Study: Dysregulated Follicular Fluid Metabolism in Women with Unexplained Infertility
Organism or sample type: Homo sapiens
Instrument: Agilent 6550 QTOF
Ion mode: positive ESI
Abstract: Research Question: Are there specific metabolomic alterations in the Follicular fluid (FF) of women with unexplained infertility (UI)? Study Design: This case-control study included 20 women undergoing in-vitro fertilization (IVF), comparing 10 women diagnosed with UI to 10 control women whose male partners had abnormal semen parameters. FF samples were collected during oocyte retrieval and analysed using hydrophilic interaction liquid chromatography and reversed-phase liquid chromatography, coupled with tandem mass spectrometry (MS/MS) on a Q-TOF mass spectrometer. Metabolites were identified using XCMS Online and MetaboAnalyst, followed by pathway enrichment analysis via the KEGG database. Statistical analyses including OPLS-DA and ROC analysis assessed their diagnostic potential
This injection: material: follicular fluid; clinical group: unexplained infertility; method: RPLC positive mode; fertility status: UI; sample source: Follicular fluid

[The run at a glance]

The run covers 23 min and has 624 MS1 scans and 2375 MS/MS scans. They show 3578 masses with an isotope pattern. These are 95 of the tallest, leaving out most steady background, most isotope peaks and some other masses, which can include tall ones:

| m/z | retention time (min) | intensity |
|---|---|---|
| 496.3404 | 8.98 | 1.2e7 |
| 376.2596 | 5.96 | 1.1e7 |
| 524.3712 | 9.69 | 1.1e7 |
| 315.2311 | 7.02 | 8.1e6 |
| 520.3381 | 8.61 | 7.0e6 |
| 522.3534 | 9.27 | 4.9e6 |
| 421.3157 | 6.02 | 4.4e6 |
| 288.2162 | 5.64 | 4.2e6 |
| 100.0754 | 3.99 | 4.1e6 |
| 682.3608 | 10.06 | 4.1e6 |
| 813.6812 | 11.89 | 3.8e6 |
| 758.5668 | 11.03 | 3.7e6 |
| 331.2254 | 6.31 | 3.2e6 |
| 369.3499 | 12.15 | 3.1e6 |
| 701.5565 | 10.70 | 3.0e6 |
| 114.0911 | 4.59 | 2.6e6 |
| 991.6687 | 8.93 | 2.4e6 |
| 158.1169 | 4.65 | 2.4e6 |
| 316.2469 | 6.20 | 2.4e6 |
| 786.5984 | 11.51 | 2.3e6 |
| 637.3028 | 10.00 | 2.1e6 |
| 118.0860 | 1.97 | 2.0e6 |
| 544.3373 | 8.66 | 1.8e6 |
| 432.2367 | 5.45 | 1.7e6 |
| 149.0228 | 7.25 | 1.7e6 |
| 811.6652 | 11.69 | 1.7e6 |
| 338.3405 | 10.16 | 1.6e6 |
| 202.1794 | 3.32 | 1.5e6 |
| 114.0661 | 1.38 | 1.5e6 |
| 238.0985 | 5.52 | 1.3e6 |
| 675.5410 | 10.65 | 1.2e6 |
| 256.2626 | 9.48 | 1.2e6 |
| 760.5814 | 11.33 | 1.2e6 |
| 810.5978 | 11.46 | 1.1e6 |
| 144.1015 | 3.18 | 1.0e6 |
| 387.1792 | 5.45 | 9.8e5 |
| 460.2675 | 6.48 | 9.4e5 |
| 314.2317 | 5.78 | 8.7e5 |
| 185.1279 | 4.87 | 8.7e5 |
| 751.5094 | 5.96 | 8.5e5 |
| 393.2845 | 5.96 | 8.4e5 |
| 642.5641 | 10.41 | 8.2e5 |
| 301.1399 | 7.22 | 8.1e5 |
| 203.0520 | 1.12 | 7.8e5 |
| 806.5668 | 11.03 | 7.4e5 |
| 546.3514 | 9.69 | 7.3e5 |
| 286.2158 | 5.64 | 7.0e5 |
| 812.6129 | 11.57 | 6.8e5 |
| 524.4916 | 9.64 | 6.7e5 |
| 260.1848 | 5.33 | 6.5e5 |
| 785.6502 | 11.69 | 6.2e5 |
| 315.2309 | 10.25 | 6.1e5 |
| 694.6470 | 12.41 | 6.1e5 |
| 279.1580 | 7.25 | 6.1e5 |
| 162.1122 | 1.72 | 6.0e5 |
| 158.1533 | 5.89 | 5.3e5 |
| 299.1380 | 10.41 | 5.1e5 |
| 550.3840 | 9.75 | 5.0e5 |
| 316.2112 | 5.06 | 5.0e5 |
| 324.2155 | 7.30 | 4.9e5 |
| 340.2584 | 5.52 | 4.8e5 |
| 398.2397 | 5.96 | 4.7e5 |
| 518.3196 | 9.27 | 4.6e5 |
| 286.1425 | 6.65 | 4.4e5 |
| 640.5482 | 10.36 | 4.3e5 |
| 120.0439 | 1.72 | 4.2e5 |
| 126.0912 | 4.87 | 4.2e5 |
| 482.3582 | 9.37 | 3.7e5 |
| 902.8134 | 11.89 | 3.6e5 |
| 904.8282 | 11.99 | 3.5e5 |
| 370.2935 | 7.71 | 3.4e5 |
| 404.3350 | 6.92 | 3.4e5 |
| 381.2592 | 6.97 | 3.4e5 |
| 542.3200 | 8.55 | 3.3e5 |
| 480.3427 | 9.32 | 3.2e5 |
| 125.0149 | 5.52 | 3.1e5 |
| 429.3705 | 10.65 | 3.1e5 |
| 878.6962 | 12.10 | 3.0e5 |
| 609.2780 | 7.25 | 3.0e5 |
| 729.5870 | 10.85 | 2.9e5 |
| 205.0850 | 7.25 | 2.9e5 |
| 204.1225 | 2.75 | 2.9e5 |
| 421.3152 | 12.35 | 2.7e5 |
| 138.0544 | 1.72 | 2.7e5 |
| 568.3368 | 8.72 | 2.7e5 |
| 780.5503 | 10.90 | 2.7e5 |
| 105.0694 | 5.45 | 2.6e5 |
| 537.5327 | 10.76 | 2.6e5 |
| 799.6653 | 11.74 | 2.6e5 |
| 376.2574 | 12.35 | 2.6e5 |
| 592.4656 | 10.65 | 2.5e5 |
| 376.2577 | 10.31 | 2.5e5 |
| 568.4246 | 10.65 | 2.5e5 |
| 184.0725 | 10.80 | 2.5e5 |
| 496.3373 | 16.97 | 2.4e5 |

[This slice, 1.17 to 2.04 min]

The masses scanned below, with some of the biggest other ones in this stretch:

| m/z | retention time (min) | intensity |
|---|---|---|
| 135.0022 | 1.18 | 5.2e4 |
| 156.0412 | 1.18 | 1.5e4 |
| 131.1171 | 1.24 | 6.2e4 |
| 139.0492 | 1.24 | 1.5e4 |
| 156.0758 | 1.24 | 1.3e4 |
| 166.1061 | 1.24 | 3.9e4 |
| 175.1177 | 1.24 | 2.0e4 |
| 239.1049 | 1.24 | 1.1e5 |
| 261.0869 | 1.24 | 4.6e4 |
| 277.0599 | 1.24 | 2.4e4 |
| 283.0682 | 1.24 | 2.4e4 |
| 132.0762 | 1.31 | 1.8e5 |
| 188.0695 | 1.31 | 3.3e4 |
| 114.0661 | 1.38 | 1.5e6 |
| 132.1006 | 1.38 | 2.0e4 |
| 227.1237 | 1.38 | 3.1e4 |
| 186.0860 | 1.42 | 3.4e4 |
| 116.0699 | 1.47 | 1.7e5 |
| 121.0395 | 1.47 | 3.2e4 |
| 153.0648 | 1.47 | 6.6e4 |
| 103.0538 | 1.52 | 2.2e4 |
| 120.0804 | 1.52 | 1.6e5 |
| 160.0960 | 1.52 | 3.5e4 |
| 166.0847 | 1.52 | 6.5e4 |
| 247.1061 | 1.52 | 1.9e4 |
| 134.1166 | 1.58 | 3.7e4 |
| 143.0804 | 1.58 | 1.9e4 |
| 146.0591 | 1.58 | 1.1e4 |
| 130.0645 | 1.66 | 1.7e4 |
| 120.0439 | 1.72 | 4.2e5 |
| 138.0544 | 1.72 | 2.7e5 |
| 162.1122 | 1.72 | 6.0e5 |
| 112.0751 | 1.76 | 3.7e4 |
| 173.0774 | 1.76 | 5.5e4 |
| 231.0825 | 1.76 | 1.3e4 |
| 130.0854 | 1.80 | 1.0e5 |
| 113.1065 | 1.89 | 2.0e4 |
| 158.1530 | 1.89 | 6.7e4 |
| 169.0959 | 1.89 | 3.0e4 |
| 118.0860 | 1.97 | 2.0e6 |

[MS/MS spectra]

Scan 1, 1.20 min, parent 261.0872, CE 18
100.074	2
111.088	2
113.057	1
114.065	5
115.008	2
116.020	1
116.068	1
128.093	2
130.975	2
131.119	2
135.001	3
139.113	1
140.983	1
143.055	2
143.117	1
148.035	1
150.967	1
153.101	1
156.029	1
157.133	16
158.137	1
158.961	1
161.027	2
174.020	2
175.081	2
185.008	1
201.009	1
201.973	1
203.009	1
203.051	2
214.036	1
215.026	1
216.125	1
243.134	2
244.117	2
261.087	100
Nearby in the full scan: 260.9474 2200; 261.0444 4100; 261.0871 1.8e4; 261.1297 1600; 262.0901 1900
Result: [M+Na]+ of C8H18N2O4S, probably 4-(2-Hydroxyethyl)-1-piperazineethanesulfonic acid, O=S(=O)(O)CCN1CCN(CCO)CC1. Confidence 0.89. Likely class: Diazinanes. This scan alone may not settle the call.
Candidates for C8H18N2O4S [M+Na]+, with the chance of each: 4-(2-Hydroxyethyl)-1-piperazineethanesulfonic acid, O=S(=O)(O)CCN1CCN(CCO)CC1 0.89; not listed 0.11
Fragment ions: 111.088 C4H12N2Na+ (loss of C4H6O4S); 113.057 C4H10NaO2+ (loss of C4H8N2O2S); 143.117 C7H15N2O+ (piece *CN1CCN(CCO)CC1); 153.101 C8H13N2O+; 157.133 C8H17N2O+ (piece *CCN1CCN(CCO)CC1); 174.020 C6H8NO3S+; 203.009 C4H8N2NaO4S+ (loss of C4H10); 261.087 precursor

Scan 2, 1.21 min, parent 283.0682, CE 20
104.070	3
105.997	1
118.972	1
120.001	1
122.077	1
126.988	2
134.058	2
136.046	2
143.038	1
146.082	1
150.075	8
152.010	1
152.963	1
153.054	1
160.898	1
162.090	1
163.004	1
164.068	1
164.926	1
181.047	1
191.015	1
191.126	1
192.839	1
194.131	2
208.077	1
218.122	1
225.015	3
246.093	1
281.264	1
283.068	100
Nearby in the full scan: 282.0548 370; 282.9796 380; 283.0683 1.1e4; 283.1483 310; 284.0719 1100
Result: Appears at about the same time as scan 1, and the two masses fit one molecule, C8H18N2O4S, as [M+Na]+ there and [M+2Na-H]+ here. From this scan alone: Low-mass fragments fit 153.054 C8H9O3+, 104.070 C4H10NO2+. Formula: undetermined. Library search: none.

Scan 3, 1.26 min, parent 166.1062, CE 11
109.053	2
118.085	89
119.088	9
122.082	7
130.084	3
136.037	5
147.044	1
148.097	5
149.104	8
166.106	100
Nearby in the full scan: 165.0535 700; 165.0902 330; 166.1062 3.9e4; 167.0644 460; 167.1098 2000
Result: Ion C6H16NO4+, likely [M+H]+ of C6H15NO4; structure open. Confidence 0.71.
Candidates for C6H15NO4 [M+H]+, with the chance of each: 2-hydroxy-N,N-bis(2-hydroxyethyl)ethanamine oxide, [O-][N+](CCO)(CCO)CCO 0.36; not listed 0.64
Fragment ions: 118.085 C5H12NO2+ (loss of CH4O2); 148.097 C6H14NO3+ (loss of H2O); 166.106 precursor

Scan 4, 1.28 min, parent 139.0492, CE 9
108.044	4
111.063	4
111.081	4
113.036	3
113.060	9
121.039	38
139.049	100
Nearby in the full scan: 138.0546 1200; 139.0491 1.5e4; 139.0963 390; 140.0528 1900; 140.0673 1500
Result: Tentatively Urocanic acid, O=C(O)C=Cc1cnc[nH]1 (C6H6N2O2, [M+H]+). Confidence 0.52.
Candidates for C6H6N2O2 [M+H]+, with the chance of each: Urocanic acid, O=C(O)C=Cc1cnc[nH]1 0.52; Nicoxamat, O=C(NO)c1cccnc1 0.09; 2-aminonicotinic acid, Nc1ncccc1C(=O)O 0.07; not listed 0.32
Fragment ions: 121.039 C6H5N2O+ (loss of H2O); 139.049 precursor

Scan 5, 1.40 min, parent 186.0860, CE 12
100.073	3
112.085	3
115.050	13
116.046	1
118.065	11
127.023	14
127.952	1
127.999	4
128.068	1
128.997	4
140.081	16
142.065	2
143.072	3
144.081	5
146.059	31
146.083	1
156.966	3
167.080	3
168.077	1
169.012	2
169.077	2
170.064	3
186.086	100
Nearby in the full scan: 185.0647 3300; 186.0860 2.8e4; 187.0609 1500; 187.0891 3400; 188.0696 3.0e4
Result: Best ion formula, uncertain: C7H12N3O3+. The call may need more than this one scan.

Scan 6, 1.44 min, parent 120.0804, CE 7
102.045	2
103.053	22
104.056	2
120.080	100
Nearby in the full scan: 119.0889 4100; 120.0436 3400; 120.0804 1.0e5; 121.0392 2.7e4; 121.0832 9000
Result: The ion is C8H10N+. Confidence 1.00.
Fragment ions: 103.053 C8H7+ (loss of NH3); 120.080 precursor

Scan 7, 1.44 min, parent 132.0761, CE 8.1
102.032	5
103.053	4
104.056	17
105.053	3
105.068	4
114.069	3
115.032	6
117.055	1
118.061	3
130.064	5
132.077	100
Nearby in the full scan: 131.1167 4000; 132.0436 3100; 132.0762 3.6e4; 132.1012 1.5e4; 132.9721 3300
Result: Best ion formula, uncertain: C4H10N3O2+.

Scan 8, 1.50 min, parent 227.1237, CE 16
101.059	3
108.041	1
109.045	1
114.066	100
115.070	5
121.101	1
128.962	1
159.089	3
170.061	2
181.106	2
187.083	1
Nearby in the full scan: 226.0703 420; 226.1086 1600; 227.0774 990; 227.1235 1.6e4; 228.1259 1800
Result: The ion at 114.066 would be the monomer if this is a proton-bound dimer. Formula: undetermined. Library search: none.

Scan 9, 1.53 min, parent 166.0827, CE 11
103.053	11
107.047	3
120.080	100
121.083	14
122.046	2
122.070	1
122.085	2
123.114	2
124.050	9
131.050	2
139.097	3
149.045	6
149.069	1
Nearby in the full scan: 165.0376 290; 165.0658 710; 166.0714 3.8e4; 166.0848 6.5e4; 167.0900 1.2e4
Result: Formula: undetermined. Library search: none.

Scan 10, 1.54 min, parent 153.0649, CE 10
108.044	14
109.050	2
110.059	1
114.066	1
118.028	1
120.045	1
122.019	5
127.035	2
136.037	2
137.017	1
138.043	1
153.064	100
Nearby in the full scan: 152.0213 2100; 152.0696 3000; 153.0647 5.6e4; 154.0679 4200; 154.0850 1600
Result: Tentatively N1-Methyl-2-pyridone-5-carboxamide, Cn1cc(C(N)=O)ccc1=O or a related isomer (C7H8N2O2, [M+H]+). This scan alone may not settle the call. Confidence 0.60.
Candidates for C7H8N2O2 [M+H]+, with the chance of each: N1-Methyl-2-pyridone-5-carboxamide, Cn1cc(C(N)=O)ccc1=O 0.43; not listed 0.57
Fragment ions: 108.044 C6H6NO+ (loss of CH3NO); 110.059 C6H8NO+ (loss of HNCO); 118.028 C7H4NO+ (loss of H2O + NH3); 153.064 precursor

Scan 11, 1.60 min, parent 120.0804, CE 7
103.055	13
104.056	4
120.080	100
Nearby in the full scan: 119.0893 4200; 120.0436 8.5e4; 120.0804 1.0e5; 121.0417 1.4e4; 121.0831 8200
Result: Best ion formula, uncertain: C8H10N+. This scan alone may not settle the call.

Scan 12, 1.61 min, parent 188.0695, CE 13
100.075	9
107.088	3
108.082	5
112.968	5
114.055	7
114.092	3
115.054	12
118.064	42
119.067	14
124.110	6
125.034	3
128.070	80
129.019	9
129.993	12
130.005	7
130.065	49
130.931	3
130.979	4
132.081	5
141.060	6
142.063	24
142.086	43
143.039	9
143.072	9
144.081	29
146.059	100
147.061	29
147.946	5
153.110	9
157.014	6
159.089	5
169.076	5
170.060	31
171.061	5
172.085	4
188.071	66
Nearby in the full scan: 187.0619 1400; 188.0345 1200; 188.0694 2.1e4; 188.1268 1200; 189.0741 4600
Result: The ion is C11H10NO2+. Confidence 1.00.
Fragment ions: 115.054 C9H7+ (loss of C2H3NO2); 118.064 C8H8N+ (loss of C3H2O2); 130.065 C9H8N+ (loss of C2H2O2); 142.063 C10H8N+ (loss of CH2O2); 146.059 C9H8NO+ (loss of C2H2O); 170.060 C11H8NO+ (loss of H2O); 188.071 precursor

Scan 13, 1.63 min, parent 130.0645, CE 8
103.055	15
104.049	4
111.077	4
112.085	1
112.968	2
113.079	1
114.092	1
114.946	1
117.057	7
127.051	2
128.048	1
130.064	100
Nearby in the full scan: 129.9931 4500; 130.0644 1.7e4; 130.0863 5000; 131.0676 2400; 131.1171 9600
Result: The ion is C9H8N+. May be an in-source fragment. Confidence 1.00.
Fragment ions: 103.055 C8H7+ (loss of HCN); 104.049 C7H6N+ (loss of C2H2); 117.057 C8H7N+•; 130.064 precursor

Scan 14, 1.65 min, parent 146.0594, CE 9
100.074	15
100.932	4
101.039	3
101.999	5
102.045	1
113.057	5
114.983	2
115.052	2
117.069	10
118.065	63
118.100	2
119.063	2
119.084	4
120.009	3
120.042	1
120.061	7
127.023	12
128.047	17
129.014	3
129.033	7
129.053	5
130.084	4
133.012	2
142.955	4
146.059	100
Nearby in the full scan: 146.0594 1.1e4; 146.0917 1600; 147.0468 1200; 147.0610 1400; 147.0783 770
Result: The ion is C9H8NO+. May be an in-source fragment. Confidence 0.96.
Fragment ions: 101.039 C8H5+ (loss of CH3NO); 118.065 C8H8N+ (loss of CO); 129.033 C9H5O+ (loss of NH3); 146.059 precursor

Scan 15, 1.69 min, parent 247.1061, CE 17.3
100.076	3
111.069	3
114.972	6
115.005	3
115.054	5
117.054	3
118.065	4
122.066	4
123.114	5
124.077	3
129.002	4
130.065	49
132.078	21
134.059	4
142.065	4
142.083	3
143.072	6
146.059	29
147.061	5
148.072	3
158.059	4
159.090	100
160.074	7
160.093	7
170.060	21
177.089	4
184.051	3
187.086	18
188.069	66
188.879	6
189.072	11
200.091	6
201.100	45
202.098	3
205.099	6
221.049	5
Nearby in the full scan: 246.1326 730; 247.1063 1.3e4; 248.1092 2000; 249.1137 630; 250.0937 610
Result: [M+H]+ of C13H14N2O3. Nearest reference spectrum N-Acetyltryptophan, CC(=O)NC(Cc1c[nH]c2ccccc12)C(=O)O; the fit is partial, so an isomer is as likely. Compound class: Organic acids and derivatives > Carboxylic acids and derivatives.
Fragment ions: 115.054 C9H7+ (loss of C4H8N2O3); 117.054 C5H9O3+ (loss of C8H6N2); 118.065 C8H8N+ (loss of C5H7NO3); 130.065 C9H8N+ (loss of C4H7NO3); 142.065 C10H8N+ (loss of C3H7NO3); 146.059 C9H8NO+ (loss of C4H7NO2); 159.090 C10H11N2+ (loss of C3H4O3); 160.074 C10H10NO+ (loss of C3H5NO2); 170.060 C11H8NO+ (loss of C2H7NO2); 187.086 C11H11N2O+ (loss of C2H4O2); 188.069 C11H10NO2+ (loss of C2H5NO)

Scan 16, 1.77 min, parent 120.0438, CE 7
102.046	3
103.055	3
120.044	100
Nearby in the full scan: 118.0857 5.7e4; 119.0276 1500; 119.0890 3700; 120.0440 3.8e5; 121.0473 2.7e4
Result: The ion is C7H6NO+. This ion alone may not settle the call.

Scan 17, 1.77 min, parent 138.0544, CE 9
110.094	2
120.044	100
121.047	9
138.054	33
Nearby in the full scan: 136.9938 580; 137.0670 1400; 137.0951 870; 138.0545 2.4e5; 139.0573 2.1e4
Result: The ion is C7H8NO2+. Confidence 1.00.
Fragment ions: 120.044 C7H6NO+ (loss of H2O); 138.054 precursor

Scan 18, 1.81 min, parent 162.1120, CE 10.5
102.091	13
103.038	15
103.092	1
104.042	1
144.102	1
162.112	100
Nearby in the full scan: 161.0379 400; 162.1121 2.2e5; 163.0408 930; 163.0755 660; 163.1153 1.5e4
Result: The ion is C7H16NO3+. Confidence 1.00. Likely class: Organonitrogen compounds.
Fragment ions: 102.091 C5H12NO+ (loss of C2H4O2); 103.038 C4H7O3+ (loss of C3H9N); 162.112 precursor

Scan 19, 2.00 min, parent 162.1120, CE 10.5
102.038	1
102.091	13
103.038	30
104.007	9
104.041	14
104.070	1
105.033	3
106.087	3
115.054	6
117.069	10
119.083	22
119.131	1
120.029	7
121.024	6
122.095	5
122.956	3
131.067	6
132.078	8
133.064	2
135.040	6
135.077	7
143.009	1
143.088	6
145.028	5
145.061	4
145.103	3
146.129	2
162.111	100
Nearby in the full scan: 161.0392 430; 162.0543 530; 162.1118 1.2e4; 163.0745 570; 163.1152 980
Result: Best ion formula, uncertain: C7H16NO3+.

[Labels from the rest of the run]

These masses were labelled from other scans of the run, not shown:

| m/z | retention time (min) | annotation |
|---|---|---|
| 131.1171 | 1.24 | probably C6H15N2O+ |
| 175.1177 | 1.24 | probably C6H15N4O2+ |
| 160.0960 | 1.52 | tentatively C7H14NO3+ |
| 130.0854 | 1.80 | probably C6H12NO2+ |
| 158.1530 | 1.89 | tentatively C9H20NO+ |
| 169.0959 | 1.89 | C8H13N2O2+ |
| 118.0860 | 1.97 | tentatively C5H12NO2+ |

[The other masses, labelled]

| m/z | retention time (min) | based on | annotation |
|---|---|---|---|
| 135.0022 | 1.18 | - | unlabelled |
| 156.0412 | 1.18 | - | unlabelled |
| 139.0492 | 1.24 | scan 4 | tentatively Urocanic acid, C6H6N2O2 [M+H]+ |
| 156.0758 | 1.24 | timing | probably [M+NH4]+ of the molecule that gives 139.0492 (tentatively Urocanic acid) |
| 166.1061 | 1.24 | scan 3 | probably C6H15NO4 [M+H]+ |
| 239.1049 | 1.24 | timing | probably [M+H]+ of the molecule that gives 261.0869 (C8H18N2O4S), usually a lab contaminant |
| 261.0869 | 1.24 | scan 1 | likely 4-(2-Hydroxyethyl)-1-piperazineethanesulfonic acid, C8H18N2O4S [M+Na]+, usually a lab contaminant |
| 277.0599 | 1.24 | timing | probably [M+K]+ of the molecule that gives 261.0869 (C8H18N2O4S), usually a lab contaminant |
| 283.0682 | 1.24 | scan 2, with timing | probably [M+2Na-H]+ of the molecule that gives 261.0869 (C8H18N2O4S), usually a lab contaminant |
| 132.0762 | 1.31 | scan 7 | tentatively C4H10N3O2+ |
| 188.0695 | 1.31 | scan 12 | C11H10NO2+ |
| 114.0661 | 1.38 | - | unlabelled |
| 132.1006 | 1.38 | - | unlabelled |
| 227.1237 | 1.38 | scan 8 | unlabelled |
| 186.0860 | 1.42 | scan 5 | tentatively C7H12N3O3+ |
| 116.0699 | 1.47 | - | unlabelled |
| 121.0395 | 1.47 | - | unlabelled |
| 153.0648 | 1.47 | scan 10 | tentatively N1-Methyl-2-pyridone-5-carboxamide or an isomer, C7H8N2O2 [M+H]+ |
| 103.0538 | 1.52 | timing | probably an in-source fragment of the molecule that gives 120.0804 (C8H10N+) |
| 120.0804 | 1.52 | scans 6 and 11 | C8H10N+ |
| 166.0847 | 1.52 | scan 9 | unlabelled |
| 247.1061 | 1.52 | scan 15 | tentatively N-Acetyltryptophan or an isomer, C13H14N2O3 [M+H]+ |
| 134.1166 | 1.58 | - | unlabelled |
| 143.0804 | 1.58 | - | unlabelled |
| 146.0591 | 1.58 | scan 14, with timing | C9H8NO+, probably an in-source fragment of the molecule that gives 247.1061 (tentatively N-Acetyltryptophan or an isomer) |
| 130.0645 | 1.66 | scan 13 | C9H8N+ |
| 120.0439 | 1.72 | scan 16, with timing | C7H6NO+, probably an in-source fragment of the molecule that gives 138.0544 (C7H8NO2+) |
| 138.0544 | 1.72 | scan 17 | C7H8NO2+ |
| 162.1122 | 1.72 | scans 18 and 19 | C7H16NO3+ |
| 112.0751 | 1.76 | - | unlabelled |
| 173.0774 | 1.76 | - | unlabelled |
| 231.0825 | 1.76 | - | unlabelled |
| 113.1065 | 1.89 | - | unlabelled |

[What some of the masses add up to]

- At 1.24 min, 4 masses probably come from one molecule, likely 4-(2-Hydroxyethyl)-1-piperazineethanesulfonic acid (C8H18N2O4S), usually a lab contaminant: 261.0869 [M+Na]+, 239.1049 [M+H]+, 277.0599 [M+K]+ and 283.0682 [M+2Na-H]+.
- At 1.24 min, 2 masses probably come from one molecule, tentatively Urocanic acid (C6H6N2O2): 139.0492 [M+H]+ and 156.0758 [M+NH4]+.
- At 1.52 min, 2 masses probably come from one molecule, tentatively N-Acetyltryptophan or an isomer (C13H14N2O3): 247.1061 [M+H]+ and 146.0591 fragment.